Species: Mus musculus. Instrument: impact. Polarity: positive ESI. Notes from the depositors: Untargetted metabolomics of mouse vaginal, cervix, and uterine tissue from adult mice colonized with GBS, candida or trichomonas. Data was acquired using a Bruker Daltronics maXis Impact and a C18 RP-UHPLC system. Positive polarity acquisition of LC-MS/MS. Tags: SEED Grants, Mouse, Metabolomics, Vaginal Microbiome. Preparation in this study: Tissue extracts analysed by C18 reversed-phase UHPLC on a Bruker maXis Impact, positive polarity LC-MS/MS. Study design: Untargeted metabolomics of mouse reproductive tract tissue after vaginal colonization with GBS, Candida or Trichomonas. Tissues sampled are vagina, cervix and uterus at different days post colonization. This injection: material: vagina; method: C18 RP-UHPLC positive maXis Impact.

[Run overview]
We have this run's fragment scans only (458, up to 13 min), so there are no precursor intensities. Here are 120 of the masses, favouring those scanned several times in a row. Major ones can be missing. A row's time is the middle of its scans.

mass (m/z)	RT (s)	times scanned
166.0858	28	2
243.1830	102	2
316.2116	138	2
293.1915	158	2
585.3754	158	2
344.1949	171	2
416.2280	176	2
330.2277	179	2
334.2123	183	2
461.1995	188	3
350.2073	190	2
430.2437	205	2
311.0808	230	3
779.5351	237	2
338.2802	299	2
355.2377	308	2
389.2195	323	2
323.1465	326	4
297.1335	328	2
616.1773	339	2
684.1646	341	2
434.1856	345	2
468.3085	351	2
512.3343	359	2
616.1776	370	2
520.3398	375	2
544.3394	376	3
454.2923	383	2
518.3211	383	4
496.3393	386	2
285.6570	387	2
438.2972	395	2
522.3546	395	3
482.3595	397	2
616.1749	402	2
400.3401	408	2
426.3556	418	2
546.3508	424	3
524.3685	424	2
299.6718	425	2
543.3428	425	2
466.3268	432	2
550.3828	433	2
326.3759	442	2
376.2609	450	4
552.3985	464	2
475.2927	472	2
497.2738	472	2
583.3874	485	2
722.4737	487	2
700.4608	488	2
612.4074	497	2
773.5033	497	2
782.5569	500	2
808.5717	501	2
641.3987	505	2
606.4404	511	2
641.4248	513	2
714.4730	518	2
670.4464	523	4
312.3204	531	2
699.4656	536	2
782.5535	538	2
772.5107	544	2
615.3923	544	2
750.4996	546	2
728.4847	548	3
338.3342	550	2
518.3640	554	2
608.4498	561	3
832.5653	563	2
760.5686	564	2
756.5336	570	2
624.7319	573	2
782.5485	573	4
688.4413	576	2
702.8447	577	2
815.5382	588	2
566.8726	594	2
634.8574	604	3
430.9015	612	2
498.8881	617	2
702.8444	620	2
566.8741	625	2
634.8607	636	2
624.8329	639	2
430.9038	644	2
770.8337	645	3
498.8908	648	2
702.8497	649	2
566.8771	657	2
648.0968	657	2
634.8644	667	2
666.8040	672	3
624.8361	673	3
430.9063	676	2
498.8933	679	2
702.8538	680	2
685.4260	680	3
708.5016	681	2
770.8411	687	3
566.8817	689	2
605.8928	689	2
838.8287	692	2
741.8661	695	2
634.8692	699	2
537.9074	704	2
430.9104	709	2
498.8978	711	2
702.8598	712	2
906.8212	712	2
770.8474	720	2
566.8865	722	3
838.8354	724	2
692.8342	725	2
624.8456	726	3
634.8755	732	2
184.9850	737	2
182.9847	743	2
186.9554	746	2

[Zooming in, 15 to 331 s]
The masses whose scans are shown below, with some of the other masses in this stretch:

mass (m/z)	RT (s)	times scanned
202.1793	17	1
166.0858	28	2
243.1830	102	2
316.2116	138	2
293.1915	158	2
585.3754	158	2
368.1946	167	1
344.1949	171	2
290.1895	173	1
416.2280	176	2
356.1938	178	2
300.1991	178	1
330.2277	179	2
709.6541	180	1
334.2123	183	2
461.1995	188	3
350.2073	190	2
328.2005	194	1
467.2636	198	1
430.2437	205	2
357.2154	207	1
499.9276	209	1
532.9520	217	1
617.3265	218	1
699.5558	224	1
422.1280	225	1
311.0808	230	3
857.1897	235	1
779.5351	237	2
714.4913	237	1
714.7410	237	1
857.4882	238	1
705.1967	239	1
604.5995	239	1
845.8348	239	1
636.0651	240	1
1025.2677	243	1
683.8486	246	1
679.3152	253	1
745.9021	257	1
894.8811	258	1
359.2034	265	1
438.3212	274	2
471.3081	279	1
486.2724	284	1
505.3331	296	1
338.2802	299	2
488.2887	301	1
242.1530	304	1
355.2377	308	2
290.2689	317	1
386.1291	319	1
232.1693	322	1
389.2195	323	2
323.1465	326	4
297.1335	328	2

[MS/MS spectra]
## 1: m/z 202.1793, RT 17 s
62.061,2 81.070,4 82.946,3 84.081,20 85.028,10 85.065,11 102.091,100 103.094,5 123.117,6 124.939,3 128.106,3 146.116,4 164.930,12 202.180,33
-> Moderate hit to 4-Hydroxy-1-(2-hydroxyethyl)-2,2,6,6-tetramethylpiperidine, N1(CCO)C(C)(C)CC(O)CC1(C)C; C11H23NO2 as [M+H]+. The formula is firmer than the structure.
Peak assignments:
202.180 C11H24NO2+ precursor
146.116 C7H16NO2+ loss of C4H8
128.106 C7H14NO+ loss of C4H10O
123.117 C9H15+
102.091 C5H12NO+ loss of C6H12O
85.065 C5H9O+ loss of C6H15NO
84.081 C5H10N+ loss of C6H14O2
81.070 C6H9+

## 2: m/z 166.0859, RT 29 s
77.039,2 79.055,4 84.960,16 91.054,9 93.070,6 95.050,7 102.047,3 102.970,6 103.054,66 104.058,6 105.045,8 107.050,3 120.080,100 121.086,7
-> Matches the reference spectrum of Phenylalanine. Formula C9H11NO2, ion [M+H]+, structure NC(Cc1ccccc1)C(=O)O.
Peak assignments:
120.080 C8H10N+ phenylalanine immonium
107.050 C7H7O+ loss of C2H5NO
103.054 C8H7+ loss of CH5NO2
95.050 C6H7O+ loss of C3H5NO
93.070 C7H9+ (*Cc1ccccc1)
91.054 C7H7+ benzyl/tropylium
79.055 C6H7+ (*c1ccccc1)

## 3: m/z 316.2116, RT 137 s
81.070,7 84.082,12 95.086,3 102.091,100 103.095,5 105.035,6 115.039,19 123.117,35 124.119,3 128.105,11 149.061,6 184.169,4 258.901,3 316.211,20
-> Likely formula C16H29NO5 ([M+H]+, ion C16H30NO5+). Class: Fatty Acyls.
Peak assignments:
316.211 C16H30NO5+ precursor
149.061 C9H9O2+
123.117 C9H15+ loss of C7H15NO5
115.039 C5H7O3+
102.091 C5H12NO+
84.082 C5H10N+
81.070 C6H9+
Possible structures for C16H29NO5 [M+H]+ (probability):
COC(=O)CCC(=O)OCCN1C(C)(C)CC(O)CC1(C)C (11%)
CC1(C)CC(OC(=O)CCCC(=O)O)CC(C)(C)N1CCO (in silico) (3%)
COC(=O)CCC(=O)OC1CC(C)(C)N(CCO)C(C)(C)C1 (in silico) (3%)
other (83%)

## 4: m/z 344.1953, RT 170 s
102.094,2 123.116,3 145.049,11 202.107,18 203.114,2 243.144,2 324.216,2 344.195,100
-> Ion formula probably C17H27N3NaO3+. This ion alone may not settle the call.
Peak assignments:
344.195 C17H27N3NaO3+ precursor
243.144 C13H20N2NaO+ loss of C4H7NO2
203.114 C10H16N2NaO+ loss of C7H11NO2

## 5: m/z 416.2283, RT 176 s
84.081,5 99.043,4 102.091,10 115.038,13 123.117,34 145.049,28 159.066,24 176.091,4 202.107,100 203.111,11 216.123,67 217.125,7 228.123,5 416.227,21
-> Likely formula C20H33NO8 ([M+H]+, ion C20H34NO8+).
Peak assignments:
416.227 C20H34NO8+ precursor
228.123 C11H18NO4+ loss of C9H16O4
216.123 C10H18NO4+
202.107 C9H16NO4+
176.091 C7H14NO4+
159.066 C7H11O4+
145.049 C6H9O4+
123.117 C9H15+
115.038 C5H7O3+
102.091 C5H12NO+
99.043 C5H7O2+
84.081 C5H10N+

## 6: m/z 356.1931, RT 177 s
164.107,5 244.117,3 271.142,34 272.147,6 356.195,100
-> Likely formula C18H27N3O3 ([M+Na]+, ion C18H27N3NaO3+). This ion alone may not settle the call.
Peak assignments:
356.195 C18H27N3NaO3+ precursor
164.107 C10H14NO+ loss of C8H13N2NaO2

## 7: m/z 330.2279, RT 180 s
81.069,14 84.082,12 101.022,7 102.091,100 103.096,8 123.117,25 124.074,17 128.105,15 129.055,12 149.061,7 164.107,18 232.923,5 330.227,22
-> Likely formula C17H31NO5 ([M+H]+, ion C17H32NO5+). A better scan would help confirm this.
Peak assignments:
330.227 C17H32NO5+ precursor
164.107 C10H14NO+
129.055 C6H9O3+
128.105 C7H14NO+
124.074 C7H10NO+
123.117 C9H15+
102.091 C5H12NO+
101.022 C4H5O3+
84.082 C5H10N+
81.069 C6H9+
Possible structures for C17H31NO5 [M+H]+ (probability):
COCCN1C(C)(C)CC(OC(=O)CCCC(=O)O)CC1(C)C (in silico) (7%)
COCCN1C(C)(C)CC(OC(=O)CCC(=O)OC)CC1(C)C (in silico) (5%)
other (88%)

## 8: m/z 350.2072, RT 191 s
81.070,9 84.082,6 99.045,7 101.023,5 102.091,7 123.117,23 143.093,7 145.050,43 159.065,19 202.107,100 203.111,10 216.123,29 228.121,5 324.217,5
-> Likely formula C18H27N3O4 ([M+H]+, ion C18H28N3O4+). A better scan would help confirm this.
Peak assignments:
228.121 C11H18NO4+ loss of C7H10N2
216.123 C10H18NO4+ loss of C8H10N2
202.107 C9H16NO4+ loss of C9H12N2
159.065 C7H11O4+ loss of C11H17N3
145.050 C6H9O4+
123.117 C9H15+
102.091 C5H12NO+
101.023 C4H5O3+
99.045 C5H7O2+
84.082 C5H10N+
81.070 C6H9+
Possible structures for C18H27N3O4 [M+H]+ (probability):
Leu-Ala-Phe, CC(C)CC(N)C(=O)NC(C)C(=O)NC(Cc1ccccc1)C(=O)O (6%)
Phe-Ala-Ile, CCC(C)C(NC(=O)C(C)NC(=O)C(N)Cc1ccccc1)C(=O)O (6%)
Phe-Ile-Ala, CCC(C)C(NC(=O)C(N)Cc1ccccc1)C(=O)NC(C)C(=O)O (4%)
Ala-Phe-Leu, CC(C)CC(NC(=O)C(Cc1ccccc1)NC(=O)C(C)N)C(=O)O (4%)
Phe-Leu-Ala, CC(C)CC(NC(=O)C(N)Cc1ccccc1)C(=O)NC(C)C(=O)O (4%)
other (76%)

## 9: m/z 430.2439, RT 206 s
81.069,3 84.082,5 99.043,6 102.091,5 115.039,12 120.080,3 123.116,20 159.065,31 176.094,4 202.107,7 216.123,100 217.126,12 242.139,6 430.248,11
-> [M+H]+ of C21H35NO8, probably COC(=O)CCC(=O)OCCN1C(C)(C)CC(OC(=O)CCC(=O)OC)CC1(C)C.
Peak assignments:
242.139 C12H20NO4+ loss of C9H16O4
216.123 C10H18NO4+
202.107 C9H16NO4+
159.065 C7H11O4+ (*CCOC(=O)CCC(=O)OC)
123.116 C9H15+
115.039 C5H7O3+ (*C(=O)CCC(=O)OC)
102.091 C5H12NO+
99.043 C5H7O2+
Possible structures for C21H35NO8 [M+H]+ (probability):
COC(=O)CCC(=O)OCCN1C(C)(C)CC(OC(=O)CCC(=O)OC)CC1(C)C (78%)
other (22%)

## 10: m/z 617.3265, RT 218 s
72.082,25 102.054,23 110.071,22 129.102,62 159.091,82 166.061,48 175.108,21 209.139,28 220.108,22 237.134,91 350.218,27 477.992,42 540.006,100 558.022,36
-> Fragments with one fitting formula: 102.054 C4H8NO2+, 72.082 C4H10N+. Formula: undetermined. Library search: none.

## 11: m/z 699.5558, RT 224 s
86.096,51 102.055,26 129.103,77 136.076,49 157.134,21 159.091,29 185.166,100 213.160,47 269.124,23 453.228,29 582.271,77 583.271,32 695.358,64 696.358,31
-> Fragments with one fitting formula: 102.055 C4H8NO2+, 86.096 C5H12N+. Formula: undetermined. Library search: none.

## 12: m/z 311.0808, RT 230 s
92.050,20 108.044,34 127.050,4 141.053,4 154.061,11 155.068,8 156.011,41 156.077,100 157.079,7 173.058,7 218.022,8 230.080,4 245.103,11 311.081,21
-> [M+H]+ of C12H14N4O4S, probably Sulfadimethoxine, COc1cc(NS(=O)(=O)c2ccc(N)cc2)nc(OC)n1. Class: Benzene and substituted derivatives.
Peak assignments:
311.081 C12H15N4O4S+ precursor
245.103 C12H13N4O2+ loss of H2O2S
218.022 C6H8N3O4S+ (*S(=O)(=O)Nc1cc(OC)nc(OC)n1)
156.077 C6H10N3O2+ (*Nc1cc(OC)nc(OC)n1)
156.011 C6H6NO2S+ (*S(=O)(=O)c1ccc(N)cc1)
154.061 C6H8N3O2+ (*Nc1cc(OC)nc(OC)n1)
108.044 C6H6NO+
92.050 C6H6N+ (*c1ccc(N)cc1)
Possible structures for C12H14N4O4S [M+H]+ (probability):
Sulfadimethoxine, COc1cc(NS(=O)(=O)c2ccc(N)cc2)nc(OC)n1 (79%)
sulphamoprine, COc1cc(OC)nc(NS(=O)(=O)c2ccc(N)cc2)n1 (9%)
Sulfadoxine, COc1ncnc(NS(=O)(=O)c2ccc(N)cc2)c1OC (5%)
other (7%)

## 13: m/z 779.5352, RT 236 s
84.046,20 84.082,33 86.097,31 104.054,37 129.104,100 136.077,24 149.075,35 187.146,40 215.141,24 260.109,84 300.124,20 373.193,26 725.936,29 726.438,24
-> Fragments with one fitting formula: 86.097 C5H12N+, 84.082 C5H10N+, 84.046 C4H6NO+. Formula: undetermined. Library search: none.

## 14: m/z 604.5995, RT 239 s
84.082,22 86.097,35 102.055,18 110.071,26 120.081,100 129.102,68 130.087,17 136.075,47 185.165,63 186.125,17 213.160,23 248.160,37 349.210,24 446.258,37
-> Fragments with one fitting formula: 120.081 C8H10N+, 102.055 C4H8NO2+, 86.097 C5H12N+, 84.082 C5H10N+. Formula: undetermined. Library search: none.

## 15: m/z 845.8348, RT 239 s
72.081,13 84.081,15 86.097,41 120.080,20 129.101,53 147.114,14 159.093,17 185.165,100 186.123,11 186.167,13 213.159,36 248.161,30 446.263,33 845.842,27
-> Fragments with one fitting formula: 86.097 C5H12N+, 84.081 C5H10N+, 72.081 C4H10N+. Formula: undetermined. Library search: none.

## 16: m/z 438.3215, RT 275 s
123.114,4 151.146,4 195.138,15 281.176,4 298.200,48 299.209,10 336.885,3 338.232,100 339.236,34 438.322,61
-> Candidate ion formulas, none certain: C25H44NO5+, score 0.69. If C25H44NO5+: fragments: 338.232 C19H32NO4+, 298.200 C16H28NO4+, 281.176 C16H25O4+, 195.138 C12H19O2+. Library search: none.

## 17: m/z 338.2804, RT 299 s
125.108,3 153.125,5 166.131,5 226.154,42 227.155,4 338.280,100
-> Ion formula probably C19H36N3O2+.
Peak assignments:
338.280 C19H36N3O2+ precursor
226.154 C11H20N3O2+ loss of C8H16
125.108 C7H13N2+

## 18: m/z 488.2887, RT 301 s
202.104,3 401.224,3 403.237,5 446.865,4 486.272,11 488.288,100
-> Ion formula probably C28H39N3NaO3+. A better scan would help confirm this.

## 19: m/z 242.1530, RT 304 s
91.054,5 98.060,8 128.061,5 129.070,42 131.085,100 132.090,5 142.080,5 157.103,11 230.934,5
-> The ion is C16H20NO+.
Peak assignments:
131.085 C10H11+ loss of C6H9NO
129.070 C10H9+ loss of C6H11NO
98.060 C5H8NO+ loss of C11H12
91.054 C7H7+ loss of C9H13NO

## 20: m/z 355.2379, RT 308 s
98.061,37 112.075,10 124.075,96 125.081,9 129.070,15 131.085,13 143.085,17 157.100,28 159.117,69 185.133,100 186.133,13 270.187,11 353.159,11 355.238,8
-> Ion formula probably C22H31N2O2+.
Peak assignments:
355.238 C22H31N2O2+ precursor
185.133 C14H17+ loss of C8H14N2O2
159.117 C12H15+ loss of C10H16N2O2
157.100 C12H13+ loss of C10H18N2O2
143.085 C11H11+
131.085 C10H11+
129.070 C10H9+
124.075 C7H10NO+
112.075 C6H10NO+
98.061 C5H8NO+

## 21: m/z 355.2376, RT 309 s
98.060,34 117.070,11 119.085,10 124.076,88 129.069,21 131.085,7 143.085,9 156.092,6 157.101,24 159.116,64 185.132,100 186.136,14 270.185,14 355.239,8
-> Ion formula probably C22H31N2O2+.
Peak assignments:
355.239 C22H31N2O2+ precursor
270.185 C18H24NO+ loss of C4H7NO
185.132 C14H17+ loss of C8H14N2O2
159.116 C12H15+ loss of C10H16N2O2
157.101 C12H13+ loss of C10H18N2O2
143.085 C11H11+
131.085 C10H11+
129.069 C10H9+
124.076 C7H10NO+
119.085 C9H11+
117.070 C9H9+
98.060 C5H8NO+

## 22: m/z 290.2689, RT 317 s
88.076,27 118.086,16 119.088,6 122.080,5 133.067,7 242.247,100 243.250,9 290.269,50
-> Likely formula C16H35NO3 ([M+H]+, ion C16H36NO3+). Class: Organonitrogen compounds.
Peak assignments:
290.269 C16H36NO3+ precursor
242.247 C15H32NO+ loss of CH4O2
122.080 C4H12NO3+ loss of C12H24
118.086 C5H12NO2+ loss of C11H24O
88.076 C4H10NO+
Possible structures for C16H35NO3 [M+H]+ (probability):
N,N-bis(2-hydroxyethyl)dodecan-1-amine oxide, CCCCCCCCCCCC[N+]([O-])(CCO)CCO (46%)
other (54%)

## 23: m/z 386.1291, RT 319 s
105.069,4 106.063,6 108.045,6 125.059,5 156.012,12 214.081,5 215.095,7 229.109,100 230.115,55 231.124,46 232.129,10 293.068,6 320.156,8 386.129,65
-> Level 3: related to the [M+H]+ ion of Sulfapyrazole, Cc1cc(NS(=O)(=O)c2ccc(N)cc2)n(-c2ccccc2)n1, with +C2H3NO (+57.0215 Da). Likely C18H19N5O3S, observed as [M+H]+. The formula is firmer than the structure.
Peak assignments:
386.129 C18H20N5O3S+ precursor
231.124 C12H15N4O+ loss of C6H5NO2S
215.095 C8H15N4OS+ loss of C10H5NO2
156.012 C6H6NO2S+
108.045 C6H6NO+

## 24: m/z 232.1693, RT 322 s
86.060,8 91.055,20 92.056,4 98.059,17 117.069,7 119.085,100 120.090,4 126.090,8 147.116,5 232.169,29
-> Likely formula C15H21NO ([M+H]+, ion C15H22NO+).
Peak assignments:
232.169 C15H22NO+ precursor
147.116 C11H15+ loss of C4H7NO
126.090 C7H12NO+ loss of C8H10
119.085 C9H11+ loss of C6H11NO
117.069 C9H9+ loss of C6H13NO
98.059 C5H8NO+ loss of C10H14
91.055 C7H7+ loss of C8H15NO
86.060 C4H8NO+ loss of C11H14

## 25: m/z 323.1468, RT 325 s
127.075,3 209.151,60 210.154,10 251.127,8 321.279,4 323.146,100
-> Ion formula probably C15H24NaO6+. A better scan would help confirm this.
Peak assignments:
323.146 C15H24NaO6+ precursor
127.075 C7H11O2+ loss of C8H13NaO4

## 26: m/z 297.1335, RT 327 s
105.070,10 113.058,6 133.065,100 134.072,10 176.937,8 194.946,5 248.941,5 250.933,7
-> Likely formula C15H20O6 ([M+H]+, ion C15H21O6+).
Peak assignments:
133.065 C9H9O+ loss of C6H12O5
113.058 C6H9O2+ loss of C9H12O4
105.070 C8H9+ loss of C7H12O6

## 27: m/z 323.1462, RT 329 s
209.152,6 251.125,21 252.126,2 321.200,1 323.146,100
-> Likely formula C15H24O6 ([M+Na]+, ion C15H24NaO6+).
Possible structures for C15H24O6 [M+Na]+ (probability):
2-[2-(2-prop-2-enoyloxypropoxy)propoxy]propyl prop-2-enoate, C=CC(=O)OCC(C)OCC(C)OCC(C)OC(=O)C=C (14%)
C=CC(=O)OC(C)COCC(C)OCC(C)OC(=O)C=C (4%)
other (82%)

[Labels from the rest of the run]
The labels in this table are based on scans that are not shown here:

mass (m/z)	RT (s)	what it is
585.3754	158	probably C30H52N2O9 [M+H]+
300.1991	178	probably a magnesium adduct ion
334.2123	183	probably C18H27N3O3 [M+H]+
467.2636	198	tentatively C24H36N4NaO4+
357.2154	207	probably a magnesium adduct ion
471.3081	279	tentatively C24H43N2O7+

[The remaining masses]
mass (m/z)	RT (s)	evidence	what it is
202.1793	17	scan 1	tentatively 4-Hydroxy-1-(2-hydroxyethyl)-2,2,6,6-tetramethylpiperidine or an isomer, C11H23NO2 [M+H]+, usually a lab contaminant
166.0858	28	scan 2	putatively Phenylalanine, C9H11NO2 [M+H]+
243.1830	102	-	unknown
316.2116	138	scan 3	probably C16H29NO5 [M+H]+
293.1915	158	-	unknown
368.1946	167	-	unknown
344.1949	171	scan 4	tentatively C17H27N3NaO3+
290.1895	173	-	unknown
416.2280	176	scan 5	probably C20H33NO8 [M+H]+
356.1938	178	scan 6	probably C18H27N3O3 [M+Na]+
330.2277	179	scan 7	probably C17H31NO5 [M+H]+
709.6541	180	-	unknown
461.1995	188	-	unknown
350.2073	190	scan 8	probably C18H27N3O4 [M+H]+
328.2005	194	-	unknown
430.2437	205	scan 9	likely COC(=O)CCC(=O)OCCN1C(C)(C)CC(OC(=O)CCC(=O)OC)CC1(C)C, C21H35NO8 [M+H]+, usually a lab contaminant
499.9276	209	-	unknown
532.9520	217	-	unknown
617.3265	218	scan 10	unknown
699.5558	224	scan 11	unknown
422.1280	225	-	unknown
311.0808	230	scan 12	likely Sulfadimethoxine, C12H14N4O4S [M+H]+, often an added standard
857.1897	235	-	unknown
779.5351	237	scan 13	unknown
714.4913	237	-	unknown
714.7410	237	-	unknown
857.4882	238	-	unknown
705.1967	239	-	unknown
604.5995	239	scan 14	unknown
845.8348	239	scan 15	unknown
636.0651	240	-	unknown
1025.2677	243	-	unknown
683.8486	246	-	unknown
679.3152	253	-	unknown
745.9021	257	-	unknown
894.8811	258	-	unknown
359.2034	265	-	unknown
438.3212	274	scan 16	unknown
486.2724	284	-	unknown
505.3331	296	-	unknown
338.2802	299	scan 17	tentatively C19H36N3O2+
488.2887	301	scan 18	tentatively C28H39N3NaO3+
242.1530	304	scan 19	C16H20NO+
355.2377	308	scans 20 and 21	tentatively C22H31N2O2+
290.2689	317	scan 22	probably C16H35NO3 [M+H]+
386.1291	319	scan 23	probably C18H19N5O3S [M+H]+
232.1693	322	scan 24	probably C15H21NO [M+H]+
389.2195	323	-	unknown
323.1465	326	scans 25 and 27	probably C15H24O6 [M+Na]+
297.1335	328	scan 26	probably C15H20O6 [M+H]+